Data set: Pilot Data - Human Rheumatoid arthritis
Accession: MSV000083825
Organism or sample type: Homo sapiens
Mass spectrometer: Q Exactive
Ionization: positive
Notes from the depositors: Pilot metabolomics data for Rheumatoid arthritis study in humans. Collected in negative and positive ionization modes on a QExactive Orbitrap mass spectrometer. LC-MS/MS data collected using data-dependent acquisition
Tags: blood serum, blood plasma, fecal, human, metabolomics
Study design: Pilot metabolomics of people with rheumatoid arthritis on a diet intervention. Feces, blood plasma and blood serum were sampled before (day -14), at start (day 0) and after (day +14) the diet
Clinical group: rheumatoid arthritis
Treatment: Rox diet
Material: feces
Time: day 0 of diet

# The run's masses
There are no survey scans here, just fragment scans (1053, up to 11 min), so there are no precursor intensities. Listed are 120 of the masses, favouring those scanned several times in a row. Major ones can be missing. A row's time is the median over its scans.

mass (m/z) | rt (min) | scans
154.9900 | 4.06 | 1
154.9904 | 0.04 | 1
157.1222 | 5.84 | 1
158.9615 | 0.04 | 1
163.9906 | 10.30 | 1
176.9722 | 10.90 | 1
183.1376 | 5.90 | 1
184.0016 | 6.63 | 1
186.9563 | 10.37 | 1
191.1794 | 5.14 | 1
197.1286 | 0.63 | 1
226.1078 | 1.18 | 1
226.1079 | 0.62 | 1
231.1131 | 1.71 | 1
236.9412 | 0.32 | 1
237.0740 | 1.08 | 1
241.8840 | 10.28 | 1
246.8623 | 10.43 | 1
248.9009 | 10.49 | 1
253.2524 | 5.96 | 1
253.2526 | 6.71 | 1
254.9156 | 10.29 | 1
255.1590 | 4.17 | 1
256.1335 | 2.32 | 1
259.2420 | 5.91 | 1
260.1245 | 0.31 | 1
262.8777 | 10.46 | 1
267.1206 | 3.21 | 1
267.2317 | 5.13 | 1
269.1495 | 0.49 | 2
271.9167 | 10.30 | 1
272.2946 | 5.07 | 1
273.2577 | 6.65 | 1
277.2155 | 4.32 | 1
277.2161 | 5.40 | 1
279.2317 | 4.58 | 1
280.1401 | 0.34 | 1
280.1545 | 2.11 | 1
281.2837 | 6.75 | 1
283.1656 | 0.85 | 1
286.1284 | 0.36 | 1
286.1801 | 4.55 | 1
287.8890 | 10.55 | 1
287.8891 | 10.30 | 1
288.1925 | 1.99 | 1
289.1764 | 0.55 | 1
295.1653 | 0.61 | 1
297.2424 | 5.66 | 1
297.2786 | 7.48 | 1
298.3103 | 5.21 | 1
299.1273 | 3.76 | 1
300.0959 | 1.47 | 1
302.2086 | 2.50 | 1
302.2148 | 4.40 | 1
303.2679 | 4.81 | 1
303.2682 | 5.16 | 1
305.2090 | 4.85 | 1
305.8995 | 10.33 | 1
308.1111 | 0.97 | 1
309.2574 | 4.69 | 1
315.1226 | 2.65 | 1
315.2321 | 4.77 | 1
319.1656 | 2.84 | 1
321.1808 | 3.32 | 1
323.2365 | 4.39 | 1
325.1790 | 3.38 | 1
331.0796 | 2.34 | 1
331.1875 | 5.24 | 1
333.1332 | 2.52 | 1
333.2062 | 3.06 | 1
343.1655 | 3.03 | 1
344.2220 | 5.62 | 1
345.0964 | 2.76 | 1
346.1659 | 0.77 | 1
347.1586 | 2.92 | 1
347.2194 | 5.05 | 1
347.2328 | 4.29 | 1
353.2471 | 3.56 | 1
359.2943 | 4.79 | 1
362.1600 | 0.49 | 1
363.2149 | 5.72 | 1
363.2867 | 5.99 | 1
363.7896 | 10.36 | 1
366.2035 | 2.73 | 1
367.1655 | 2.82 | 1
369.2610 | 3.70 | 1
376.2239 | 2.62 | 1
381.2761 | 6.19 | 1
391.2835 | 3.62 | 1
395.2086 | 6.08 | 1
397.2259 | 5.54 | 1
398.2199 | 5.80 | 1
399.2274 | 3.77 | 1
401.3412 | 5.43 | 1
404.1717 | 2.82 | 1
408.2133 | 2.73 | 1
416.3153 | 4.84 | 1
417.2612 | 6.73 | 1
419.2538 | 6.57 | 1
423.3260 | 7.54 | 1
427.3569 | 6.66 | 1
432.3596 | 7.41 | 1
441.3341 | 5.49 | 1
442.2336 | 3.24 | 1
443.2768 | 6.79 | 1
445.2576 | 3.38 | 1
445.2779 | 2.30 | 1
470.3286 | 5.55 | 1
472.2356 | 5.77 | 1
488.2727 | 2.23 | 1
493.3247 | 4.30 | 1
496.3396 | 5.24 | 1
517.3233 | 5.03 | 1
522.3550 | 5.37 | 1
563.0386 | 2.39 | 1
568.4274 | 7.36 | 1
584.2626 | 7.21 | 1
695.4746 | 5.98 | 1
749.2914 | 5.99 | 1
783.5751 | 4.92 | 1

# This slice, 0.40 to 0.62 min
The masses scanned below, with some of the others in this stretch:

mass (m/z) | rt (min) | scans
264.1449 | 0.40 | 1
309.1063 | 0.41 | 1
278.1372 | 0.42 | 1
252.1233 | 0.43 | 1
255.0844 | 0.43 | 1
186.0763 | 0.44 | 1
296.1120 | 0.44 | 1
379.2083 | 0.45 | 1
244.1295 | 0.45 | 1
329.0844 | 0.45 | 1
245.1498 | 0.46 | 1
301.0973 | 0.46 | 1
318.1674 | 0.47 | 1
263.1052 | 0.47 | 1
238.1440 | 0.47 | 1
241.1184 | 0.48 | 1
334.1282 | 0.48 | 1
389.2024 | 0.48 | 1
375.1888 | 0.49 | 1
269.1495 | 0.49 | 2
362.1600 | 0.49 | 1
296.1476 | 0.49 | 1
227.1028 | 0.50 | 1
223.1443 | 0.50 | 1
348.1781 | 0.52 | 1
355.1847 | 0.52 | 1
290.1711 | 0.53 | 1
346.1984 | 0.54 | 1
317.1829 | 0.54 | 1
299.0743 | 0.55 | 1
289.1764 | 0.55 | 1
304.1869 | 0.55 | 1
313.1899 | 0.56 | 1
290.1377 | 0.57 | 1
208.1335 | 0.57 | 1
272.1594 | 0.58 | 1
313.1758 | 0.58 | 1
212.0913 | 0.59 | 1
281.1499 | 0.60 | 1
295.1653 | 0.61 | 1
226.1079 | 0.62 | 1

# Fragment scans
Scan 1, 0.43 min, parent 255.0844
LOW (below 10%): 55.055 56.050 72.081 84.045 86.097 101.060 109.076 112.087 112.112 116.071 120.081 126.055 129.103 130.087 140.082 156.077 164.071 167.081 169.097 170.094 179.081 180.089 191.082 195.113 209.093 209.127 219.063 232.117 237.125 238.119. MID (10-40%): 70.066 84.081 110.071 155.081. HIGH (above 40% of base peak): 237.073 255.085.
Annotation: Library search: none. No formula scored well. Precursor loses 2 H2O to 219.063. Small ions: 156.077 C6H10N3O2+, 140.082 C6H10N3O+, 126.055 C6H8NO2+, 120.081 C8H10N+, 116.071 C5H10NO2+, 112.087 C5H10N3+, 110.071 C5H8N3+, 109.076 C6H9N2+, 101.060 C5H9O2+, 84.081 C5H10N+, 84.045 C4H6NO+, 72.081 C4H10N+, 70.066 C4H8N+, 56.050 C3H6N+, 55.055 C4H7+. Commonly read as 110.071 (histidine immonium), 84.081 (lysine or pipecolate immonium), 70.066 (proline immonium), though other structures fit.

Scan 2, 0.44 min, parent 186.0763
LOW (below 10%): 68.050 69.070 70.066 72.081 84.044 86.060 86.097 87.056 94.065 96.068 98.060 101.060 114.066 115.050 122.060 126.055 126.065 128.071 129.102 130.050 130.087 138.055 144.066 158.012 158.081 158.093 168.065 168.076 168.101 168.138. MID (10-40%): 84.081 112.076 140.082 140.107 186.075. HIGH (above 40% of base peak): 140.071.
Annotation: The ion is C8H12NO4+. This scan alone may not settle the call.
Fragment ions:
  186.075 = C8H12NO4+ (precursor)
  168.065 = C8H10NO3+ (H2O lost)
  158.081 = C7H12NO3+ (CO lost)
  140.071 = C7H10NO2+ (CH2O2 lost)
  138.055 = C7H8NO2+ (CH4O2 lost)
  128.071 = C6H10NO2+ (C2H2O2 lost)
  126.055 = C6H8NO2+ (C2H4O2 lost)
  112.076 = C6H10NO+ (C2H2O3 lost)
  86.097 = C5H12N+ (C3O4 lost)
  84.081 = C5H10N+
  70.066 = C4H8N+

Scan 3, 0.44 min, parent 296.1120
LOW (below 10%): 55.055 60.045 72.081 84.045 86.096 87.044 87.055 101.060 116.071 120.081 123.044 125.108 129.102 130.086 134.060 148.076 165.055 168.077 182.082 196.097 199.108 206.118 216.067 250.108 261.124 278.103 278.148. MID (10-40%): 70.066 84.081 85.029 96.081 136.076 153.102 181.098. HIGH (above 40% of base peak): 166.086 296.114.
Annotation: Best ion formula, uncertain: C14H18NO6+.
Fragment ions:
  296.114 = C14H18NO6+ (precursor)
  278.103 = C14H16NO5+ (H2O lost)
  250.108 = C13H16NO4+ (CH2O2 lost)
  206.118 = C12H16NO2+ (C2H2O4 lost)
  196.097 = C10H14NO3+
  182.082 = C9H12NO3+
  166.086 = C9H12NO2+
  165.055 = C9H9O3+
  148.076 = C9H10NO+
  136.076 = C8H10NO+
  134.060 = C8H8NO+
  130.086 = C6H12NO2+
  123.044 = C7H7O2+
  120.081 = C8H10N+
  116.071 = C5H10NO2+
  101.060 = C5H9O2+
  96.081 = C6H10N+
  87.044 = C4H7O2+
  86.096 = C5H12N+
  85.029 = C4H5O2+
  84.081 = C5H10N+
  84.045 = C4H6NO+
  72.081 = C4H10N+
  70.066 = C4H8N+
  60.045 = C2H6NO+
  55.055 = C4H7+

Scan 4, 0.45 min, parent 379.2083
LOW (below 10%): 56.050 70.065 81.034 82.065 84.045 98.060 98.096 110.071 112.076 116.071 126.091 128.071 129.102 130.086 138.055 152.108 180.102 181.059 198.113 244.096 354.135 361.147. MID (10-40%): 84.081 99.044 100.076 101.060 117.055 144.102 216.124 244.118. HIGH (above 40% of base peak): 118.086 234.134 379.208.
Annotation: Likely formula C16H30N2O8 ([M+H]+, ion C16H31N2O8+).
Fragment ions:
  379.208 = C16H31N2O8+ (precursor)
  244.118 = C11H18NO5+
  234.134 = C10H20NO5+
  216.124 = C10H18NO4+
  198.113 = C10H16NO3+
  180.102 = C10H14NO2+
  144.102 = C7H14NO2+
  138.055 = C7H8NO2+
  130.086 = C6H12NO2+
  126.091 = C7H12NO+
  118.086 = C5H12NO2+
  117.055 = C5H9O3+
  116.071 = C5H10NO2+
  101.060 = C5H9O2+
  100.076 = C5H10NO+
  99.044 = C5H7O2+
  84.081 = C5H10N+
  70.065 = C4H8N+

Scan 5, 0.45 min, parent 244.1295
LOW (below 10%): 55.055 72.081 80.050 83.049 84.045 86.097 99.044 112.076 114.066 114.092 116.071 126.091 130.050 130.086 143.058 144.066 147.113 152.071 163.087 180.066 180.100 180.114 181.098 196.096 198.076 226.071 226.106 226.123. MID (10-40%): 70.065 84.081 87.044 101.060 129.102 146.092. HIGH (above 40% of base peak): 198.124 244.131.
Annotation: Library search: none. Ranked ion formulas (unconfirmed): C10H18N3O4+ 0.89. If right, neutral C10H17N3O4, [M+H]+. If C10H18N3O4+: assigned ions: 198.124 C9H16N3O2+, 198.076 C9H12NO4+, 181.098 C9H13N2O2+, 180.114 C9H14N3O+, 180.066 C9H10NO3+, 163.087 C9H11N2O+, 152.071 C8H10NO2+, 147.113 C6H15N2O2+, 146.092 C5H12N3O2+, 144.066 C6H10NO3+, 130.086 C6H12NO2+, 130.050 C5H8NO3+, 129.102 C6H13N2O+, 126.091 C7H12NO+, 116.071 C5H10NO2+, 114.092 C6H12NO+, 114.066 C4H8N3O+, 112.076 C6H10NO+, 101.060 C5H9O2+, 99.044 C5H7O2+, 87.044 C4H7O2+, 86.097 C5H12N+, 84.081 C5H10N+, 84.045 C4H6NO+, 83.049 C5H7O+, 80.050 C5H6N+, 72.081 C4H10N+, 70.065 C4H8N+, 55.055 C4H7+. Precursor loses CH2O2 to 198.124.

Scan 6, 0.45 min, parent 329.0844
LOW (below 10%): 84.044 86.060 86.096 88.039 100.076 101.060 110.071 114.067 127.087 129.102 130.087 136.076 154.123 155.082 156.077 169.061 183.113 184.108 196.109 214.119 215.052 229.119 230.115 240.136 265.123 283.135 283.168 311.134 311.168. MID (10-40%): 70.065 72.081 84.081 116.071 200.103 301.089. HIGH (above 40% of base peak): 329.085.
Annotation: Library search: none. No formula scored well. Precursor loses CO to 301.089. Small ions: 169.061 C7H9N2O3+, 155.082 C7H11N2O2+, 136.076 C8H10NO+, 127.087 C6H11N2O+, 116.071 C5H10NO2+, 114.067 C4H8N3O+, 110.071 C5H8N3+, 101.060 C5H9O2+, 100.076 C5H10NO+, 88.039 C3H6NO2+, 86.096 C5H12N+, 86.060 C4H8NO+, 84.081 C5H10N+, 84.044 C4H6NO+, 72.081 C4H10N+, 70.065 C4H8N+. Commonly read as 110.071 (histidine immonium), 84.081 (lysine or pipecolate immonium), 84.044 (glutamate or glutamine fragment), though other structures fit.

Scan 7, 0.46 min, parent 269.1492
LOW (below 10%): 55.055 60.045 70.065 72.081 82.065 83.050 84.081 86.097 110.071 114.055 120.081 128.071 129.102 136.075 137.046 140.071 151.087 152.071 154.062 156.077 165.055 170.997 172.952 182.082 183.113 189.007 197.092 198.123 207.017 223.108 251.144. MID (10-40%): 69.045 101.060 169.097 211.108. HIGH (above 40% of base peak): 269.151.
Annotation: Best ion formula, uncertain: C13H21N2O4+. Another ion of the same compound would help confirm this.
Fragment ions:
  269.151 = C13H21N2O4+ (precursor)
  223.108 = C11H15N2O3+ (C2H6O lost)
  211.108 = C10H15N2O3+ (C3H6O lost)
  197.092 = C9H13N2O3+ (C4H8O lost)
  183.113 = C9H15N2O2+ (C4H6O2 lost)
  182.082 = C9H12NO3+ (C4H9NO lost)
  169.097 = C8H13N2O2+
  165.055 = C9H9O3+
  152.071 = C8H10NO2+
  151.087 = C8H11N2O+
  140.071 = C7H10NO2+
  136.075 = C8H10NO+
  129.102 = C6H13N2O+
  128.071 = C6H10NO2+
  120.081 = C8H10N+
  114.055 = C5H8NO2+
  101.060 = C5H9O2+
  86.097 = C5H12N+
  84.081 = C5H10N+
  83.050 = C5H7O+
  82.065 = C5H8N+
  72.081 = C4H10N+
  70.065 = C4H8N+
  69.045 = C3H5N2+
  60.045 = C2H6NO+
  55.055 = C4H7+

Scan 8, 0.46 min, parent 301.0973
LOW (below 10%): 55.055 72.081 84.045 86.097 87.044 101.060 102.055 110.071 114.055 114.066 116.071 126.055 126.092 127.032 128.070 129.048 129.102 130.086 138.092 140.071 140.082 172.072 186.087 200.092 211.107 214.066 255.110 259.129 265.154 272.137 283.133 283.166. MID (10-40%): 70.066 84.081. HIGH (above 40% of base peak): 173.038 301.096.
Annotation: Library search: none. Ranked ion formulas (unconfirmed): C19H13N2O2+ 0.41. Small ions: 172.072 C6H10N3O3+, 140.082 C6H10N3O+, 140.071 C7H10NO2+, 138.092 C8H12NO+, 130.086 C6H12NO2+, 129.102 C6H13N2O+, 128.070 C6H10NO2+, 126.092 C7H12NO+, 116.071 C5H10NO2+, 114.066 C4H8N3O+, 114.055 C5H8NO2+, 110.071 C5H8N3+, 102.055 C4H8NO2+, 101.060 C5H9O2+, 87.044 C4H7O2+, 86.097 C5H12N+, 84.081 C5H10N+, 84.045 C4H6NO+, 72.081 C4H10N+, 70.066 C4H8N+. Commonly read as 86.097 (leucine or isoleucine immonium), 84.081 (lysine or pipecolate immonium), 70.066 (proline immonium), though other structures fit.

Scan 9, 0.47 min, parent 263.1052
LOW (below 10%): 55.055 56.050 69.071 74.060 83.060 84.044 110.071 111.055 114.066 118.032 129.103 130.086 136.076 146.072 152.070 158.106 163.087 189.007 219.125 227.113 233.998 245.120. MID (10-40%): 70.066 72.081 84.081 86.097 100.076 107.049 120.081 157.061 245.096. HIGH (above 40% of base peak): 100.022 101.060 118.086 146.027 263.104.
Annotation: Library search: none. Ranked ion formulas (unconfirmed): C10H19N2O4S+ 0.74. If right, neutral C10H18N2O4S, [M+H]+. If C10H19N2O4S+: assigned product ions: 245.096 C10H17N2O3S+, 157.061 C6H9N2O3+, 146.027 C5H8NO2S+, 136.076 C8H10NO+, 129.103 C6H13N2O+, 120.081 C8H10N+, 118.086 C5H12NO2+, 118.032 C4H8NOS+, 111.055 C5H7N2O+, 107.049 C7H7O+, 101.060 C5H9O2+, 100.076 C5H10NO+, 100.022 C4H6NS+, 86.097 C5H12N+, 84.081 C5H10N+, 84.044 C4H6NO+, 83.060 C4H7N2+, 72.081 C4H10N+, 70.066 C4H8N+, 56.050 C3H6N+, 55.055 C4H7+.

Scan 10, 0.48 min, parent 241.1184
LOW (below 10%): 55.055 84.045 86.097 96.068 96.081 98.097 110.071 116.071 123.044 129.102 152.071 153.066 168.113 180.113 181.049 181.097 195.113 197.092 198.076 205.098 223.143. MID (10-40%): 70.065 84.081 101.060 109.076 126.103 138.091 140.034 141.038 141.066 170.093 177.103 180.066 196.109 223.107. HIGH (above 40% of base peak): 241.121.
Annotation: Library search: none. No formula scored well. Precursor loses H2O to 223.107, CH2O2 to 195.113, CH2O2 + H2O to 177.103, C5H8O4 to 109.076. Small ions: 170.093 C7H12N3O2+, 168.113 C8H14N3O+, 153.066 C7H9N2O2+, 152.071 C8H10NO2+, 141.066 C6H9N2O2+, 140.034 C6H6NO3+, 138.091 C8H12NO+, 129.102 C6H13N2O+, 123.044 C7H7O2+, 116.071 C5H10NO2+, 110.071 C5H8N3+, 109.076 C6H9N2+, 101.060 C5H9O2+, 98.097 C6H12N+, 96.081 C6H10N+, 86.097 C5H12N+, 84.081 C5H10N+, 84.045 C4H6NO+, 70.065 C4H8N+, 55.055 C4H7+. Commonly read as 110.071 (histidine immonium), 86.097 (leucine or isoleucine immonium), 84.081 (lysine or pipecolate immonium), though other structures fit.

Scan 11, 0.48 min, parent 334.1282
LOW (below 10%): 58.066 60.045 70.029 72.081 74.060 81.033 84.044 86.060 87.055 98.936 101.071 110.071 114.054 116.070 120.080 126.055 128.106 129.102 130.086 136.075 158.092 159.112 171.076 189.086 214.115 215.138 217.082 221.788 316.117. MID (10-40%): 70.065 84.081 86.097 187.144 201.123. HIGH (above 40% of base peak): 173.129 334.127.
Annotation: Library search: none. No formula scored well. Precursor loses H2O to 316.117. Small ions: 173.129 C8H17N2O2+, 171.076 C7H11N2O3+, 116.070 C5H10NO2+, 110.071 C5H8N3+, 87.055 C3H7N2O+, 86.097 C5H12N+, 84.081 C5H10N+, 84.044 C4H6NO+, 74.060 C3H8NO+, 72.081 C4H10N+, 70.065 C4H8N+, 60.045 C2H6NO+, 58.066 C3H8N+. Commonly read as 86.097 (leucine or isoleucine immonium), 84.081 (lysine or pipecolate immonium), 70.065 (proline immonium), though other structures fit.

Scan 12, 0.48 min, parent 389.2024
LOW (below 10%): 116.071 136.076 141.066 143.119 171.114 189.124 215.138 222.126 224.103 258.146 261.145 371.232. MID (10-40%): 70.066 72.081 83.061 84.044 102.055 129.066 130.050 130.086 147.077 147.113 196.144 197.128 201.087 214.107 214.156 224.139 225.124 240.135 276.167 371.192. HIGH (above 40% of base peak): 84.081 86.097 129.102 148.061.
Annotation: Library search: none. Ranked ion formulas (unconfirmed): C16H29N4O7+ 0.54. If right, neutral C16H28N4O7, [M+H]+. If C16H29N4O7+: assigned ions: 371.192 C16H27N4O6+, 261.145 C11H21N2O5+, 240.135 C11H18N3O3+, 225.124 C11H17N2O3+, 224.139 C11H18N3O2+, 224.103 C10H14N3O3+, 215.138 C10H19N2O3+, 214.156 C10H20N3O2+, 214.107 C10H16NO4+, 201.087 C8H13N2O4+, 197.128 C10H17N2O2+, 196.144 C10H18N3O+, 189.124 C8H17N2O3+, 171.114 C8H15N2O2+, 148.061 C5H10NO4+, 147.113 C6H15N2O2+, 147.077 C5H11N2O3+, 141.066 C6H9N2O2+, 136.076 C8H10NO+, 130.086 C6H12NO2+, 130.050 C5H8NO3+, 129.102 C6H13N2O+, 129.066 C5H9N2O2+, 116.071 C5H10NO2+, 102.055 C4H8NO2+, 86.097 C5H12N+, 84.081 C5H10N+, 84.044 C4H6NO+, 83.061 C4H7N2+, 72.081 C4H10N+, 70.066 C4H8N+. Precursor loses H2O to 371.192.

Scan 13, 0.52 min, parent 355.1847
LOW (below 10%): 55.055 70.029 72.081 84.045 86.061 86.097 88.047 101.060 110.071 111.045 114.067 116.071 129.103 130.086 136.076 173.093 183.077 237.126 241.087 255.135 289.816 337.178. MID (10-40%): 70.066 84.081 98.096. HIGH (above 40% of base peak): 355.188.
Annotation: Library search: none. No formula scored well. Small ions: 173.093 C7H13N2O3+, 136.076 C8H10NO+, 130.086 C6H12NO2+, 129.103 C6H13N2O+, 116.071 C5H10NO2+, 114.067 C4H8N3O+, 110.071 C5H8N3+, 101.060 C5H9O2+, 98.096 C6H12N+, 86.097 C5H12N+, 86.061 C4H8NO+, 84.081 C5H10N+, 84.045 C4H6NO+, 72.081 C4H10N+, 70.066 C4H8N+, 70.029 C3H4NO+, 55.055 C4H7+. Commonly read as 136.076 (tyrosine immonium), 110.071 (histidine immonium), 86.097 (leucine or isoleucine immonium), though other structures fit.

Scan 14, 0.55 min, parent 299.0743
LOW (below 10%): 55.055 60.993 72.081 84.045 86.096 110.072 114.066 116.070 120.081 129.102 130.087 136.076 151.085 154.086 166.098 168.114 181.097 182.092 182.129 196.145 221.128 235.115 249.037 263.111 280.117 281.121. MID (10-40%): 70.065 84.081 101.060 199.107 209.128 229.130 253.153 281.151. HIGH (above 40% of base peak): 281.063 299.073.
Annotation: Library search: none. No formula scored well. Precursor loses H2O to 281.063. Small ions: 120.081 C8H10N+, 116.070 C5H10NO2+, 114.066 C4H8N3O+, 101.060 C5H9O2+, 86.096 C5H12N+, 84.081 C5H10N+, 84.045 C4H6NO+, 72.081 C4H10N+, 70.065 C4H8N+. Commonly read as 84.081 (lysine or pipecolate immonium), 70.065 (proline immonium), though other structures fit.

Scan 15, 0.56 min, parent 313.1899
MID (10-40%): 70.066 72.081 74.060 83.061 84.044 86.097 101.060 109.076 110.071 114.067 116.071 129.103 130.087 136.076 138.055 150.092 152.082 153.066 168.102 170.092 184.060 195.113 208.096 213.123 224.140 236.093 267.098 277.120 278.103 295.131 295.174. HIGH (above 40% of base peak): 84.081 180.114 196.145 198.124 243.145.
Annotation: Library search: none. No formula scored well. Small ions: 168.102 C9H14NO2+, 153.066 C7H9N2O2+, 150.092 C9H12NO+, 138.055 C7H8NO2+, 136.076 C8H10NO+, 130.087 C6H12NO2+, 129.103 C6H13N2O+, 116.071 C5H10NO2+, 110.071 C5H8N3+, 109.076 C6H9N2+, 101.060 C5H9O2+, 86.097 C5H12N+, 84.081 C5H10N+, 84.044 C4H6NO+, 83.061 C4H7N2+, 74.060 C3H8NO+, 72.081 C4H10N+, 70.066 C4H8N+. Commonly read as 110.071 (histidine immonium), 86.097 (leucine or isoleucine immonium), 84.081 (lysine or pipecolate immonium), though other structures fit.

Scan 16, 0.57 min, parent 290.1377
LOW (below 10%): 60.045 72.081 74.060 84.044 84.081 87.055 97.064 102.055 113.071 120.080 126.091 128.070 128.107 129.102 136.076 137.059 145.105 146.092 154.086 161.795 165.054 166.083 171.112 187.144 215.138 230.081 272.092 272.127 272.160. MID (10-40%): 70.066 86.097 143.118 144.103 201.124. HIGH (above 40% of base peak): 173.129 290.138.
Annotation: Best ion formula, uncertain: C16H20NO4+.

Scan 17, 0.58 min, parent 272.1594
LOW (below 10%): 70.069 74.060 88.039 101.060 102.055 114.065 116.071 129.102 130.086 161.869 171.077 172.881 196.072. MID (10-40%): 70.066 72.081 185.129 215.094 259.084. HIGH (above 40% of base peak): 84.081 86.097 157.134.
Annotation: Best ion formula, uncertain: C12H22N3O4+. This scan alone may not settle the call.
Fragment ions:
  185.129 = C9H17N2O2+ (C3H5NO2 lost)
  171.077 = C7H11N2O3+
  157.134 = C8H17N2O+
  130.086 = C6H12NO2+
  129.102 = C6H13N2O+
  116.071 = C5H10NO2+
  114.065 = C4H8N3O+
  102.055 = C4H8NO2+
  101.060 = C5H9O2+
  88.039 = C3H6NO2+
  86.097 = C5H12N+
  84.081 = C5H10N+
  74.060 = C3H8NO+
  72.081 = C4H10N+
  70.066 = C4H8N+

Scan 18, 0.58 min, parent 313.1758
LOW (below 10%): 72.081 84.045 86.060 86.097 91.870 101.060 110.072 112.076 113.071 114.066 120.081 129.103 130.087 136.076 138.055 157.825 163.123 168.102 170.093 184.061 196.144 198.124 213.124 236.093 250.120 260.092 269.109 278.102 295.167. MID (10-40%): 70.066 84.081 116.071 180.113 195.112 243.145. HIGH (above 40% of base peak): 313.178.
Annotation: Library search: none. No formula scored well. Small ions: 163.123 C10H15N2+, 138.055 C7H8NO2+, 136.076 C8H10NO+, 130.087 C6H12NO2+, 129.103 C6H13N2O+, 120.081 C8H10N+, 116.071 C5H10NO2+, 114.066 C4H8N3O+, 113.071 C5H9N2O+, 112.076 C6H10NO+, 110.072 C5H8N3+, 101.060 C5H9O2+, 86.097 C5H12N+, 86.060 C4H8NO+, 84.081 C5H10N+, 84.045 C4H6NO+, 72.081 C4H10N+, 70.066 C4H8N+. Commonly read as 136.076 (tyrosine immonium), 120.081 (phenylalanine immonium), 110.072 (histidine immonium), though other structures fit.

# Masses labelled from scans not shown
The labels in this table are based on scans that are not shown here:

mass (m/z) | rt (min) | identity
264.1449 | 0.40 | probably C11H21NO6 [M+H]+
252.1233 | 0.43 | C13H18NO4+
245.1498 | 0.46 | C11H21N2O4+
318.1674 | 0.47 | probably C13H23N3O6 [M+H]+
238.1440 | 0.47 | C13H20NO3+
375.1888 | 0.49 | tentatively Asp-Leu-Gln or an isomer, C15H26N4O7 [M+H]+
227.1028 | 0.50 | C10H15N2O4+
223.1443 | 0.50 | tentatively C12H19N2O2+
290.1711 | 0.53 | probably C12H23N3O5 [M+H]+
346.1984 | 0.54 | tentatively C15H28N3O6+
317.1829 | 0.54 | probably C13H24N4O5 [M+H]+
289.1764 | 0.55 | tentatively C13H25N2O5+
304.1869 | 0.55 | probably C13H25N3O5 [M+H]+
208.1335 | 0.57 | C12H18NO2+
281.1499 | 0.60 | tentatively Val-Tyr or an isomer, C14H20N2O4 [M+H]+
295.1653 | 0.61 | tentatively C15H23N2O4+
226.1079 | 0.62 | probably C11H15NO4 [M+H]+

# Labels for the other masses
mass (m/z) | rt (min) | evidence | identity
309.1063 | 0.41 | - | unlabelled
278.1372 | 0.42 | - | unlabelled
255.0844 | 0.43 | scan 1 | unlabelled
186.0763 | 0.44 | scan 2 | probably C8H12NO4+
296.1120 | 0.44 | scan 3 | tentatively C14H18NO6+
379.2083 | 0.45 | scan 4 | probably C16H30N2O8 [M+H]+
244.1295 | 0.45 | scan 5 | unlabelled
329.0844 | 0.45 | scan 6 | unlabelled
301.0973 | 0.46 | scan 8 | unlabelled
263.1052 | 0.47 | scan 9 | unlabelled
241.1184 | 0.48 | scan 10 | unlabelled
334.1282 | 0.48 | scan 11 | unlabelled
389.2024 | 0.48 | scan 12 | unlabelled
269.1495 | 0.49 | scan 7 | tentatively C13H21N2O4+
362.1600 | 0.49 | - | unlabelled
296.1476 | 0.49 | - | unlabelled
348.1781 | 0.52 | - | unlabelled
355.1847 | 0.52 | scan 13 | unlabelled
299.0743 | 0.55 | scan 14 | unlabelled
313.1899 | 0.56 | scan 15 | unlabelled
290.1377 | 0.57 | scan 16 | tentatively C16H20NO4+
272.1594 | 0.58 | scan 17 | tentatively C12H22N3O4+
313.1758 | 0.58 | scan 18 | unlabelled
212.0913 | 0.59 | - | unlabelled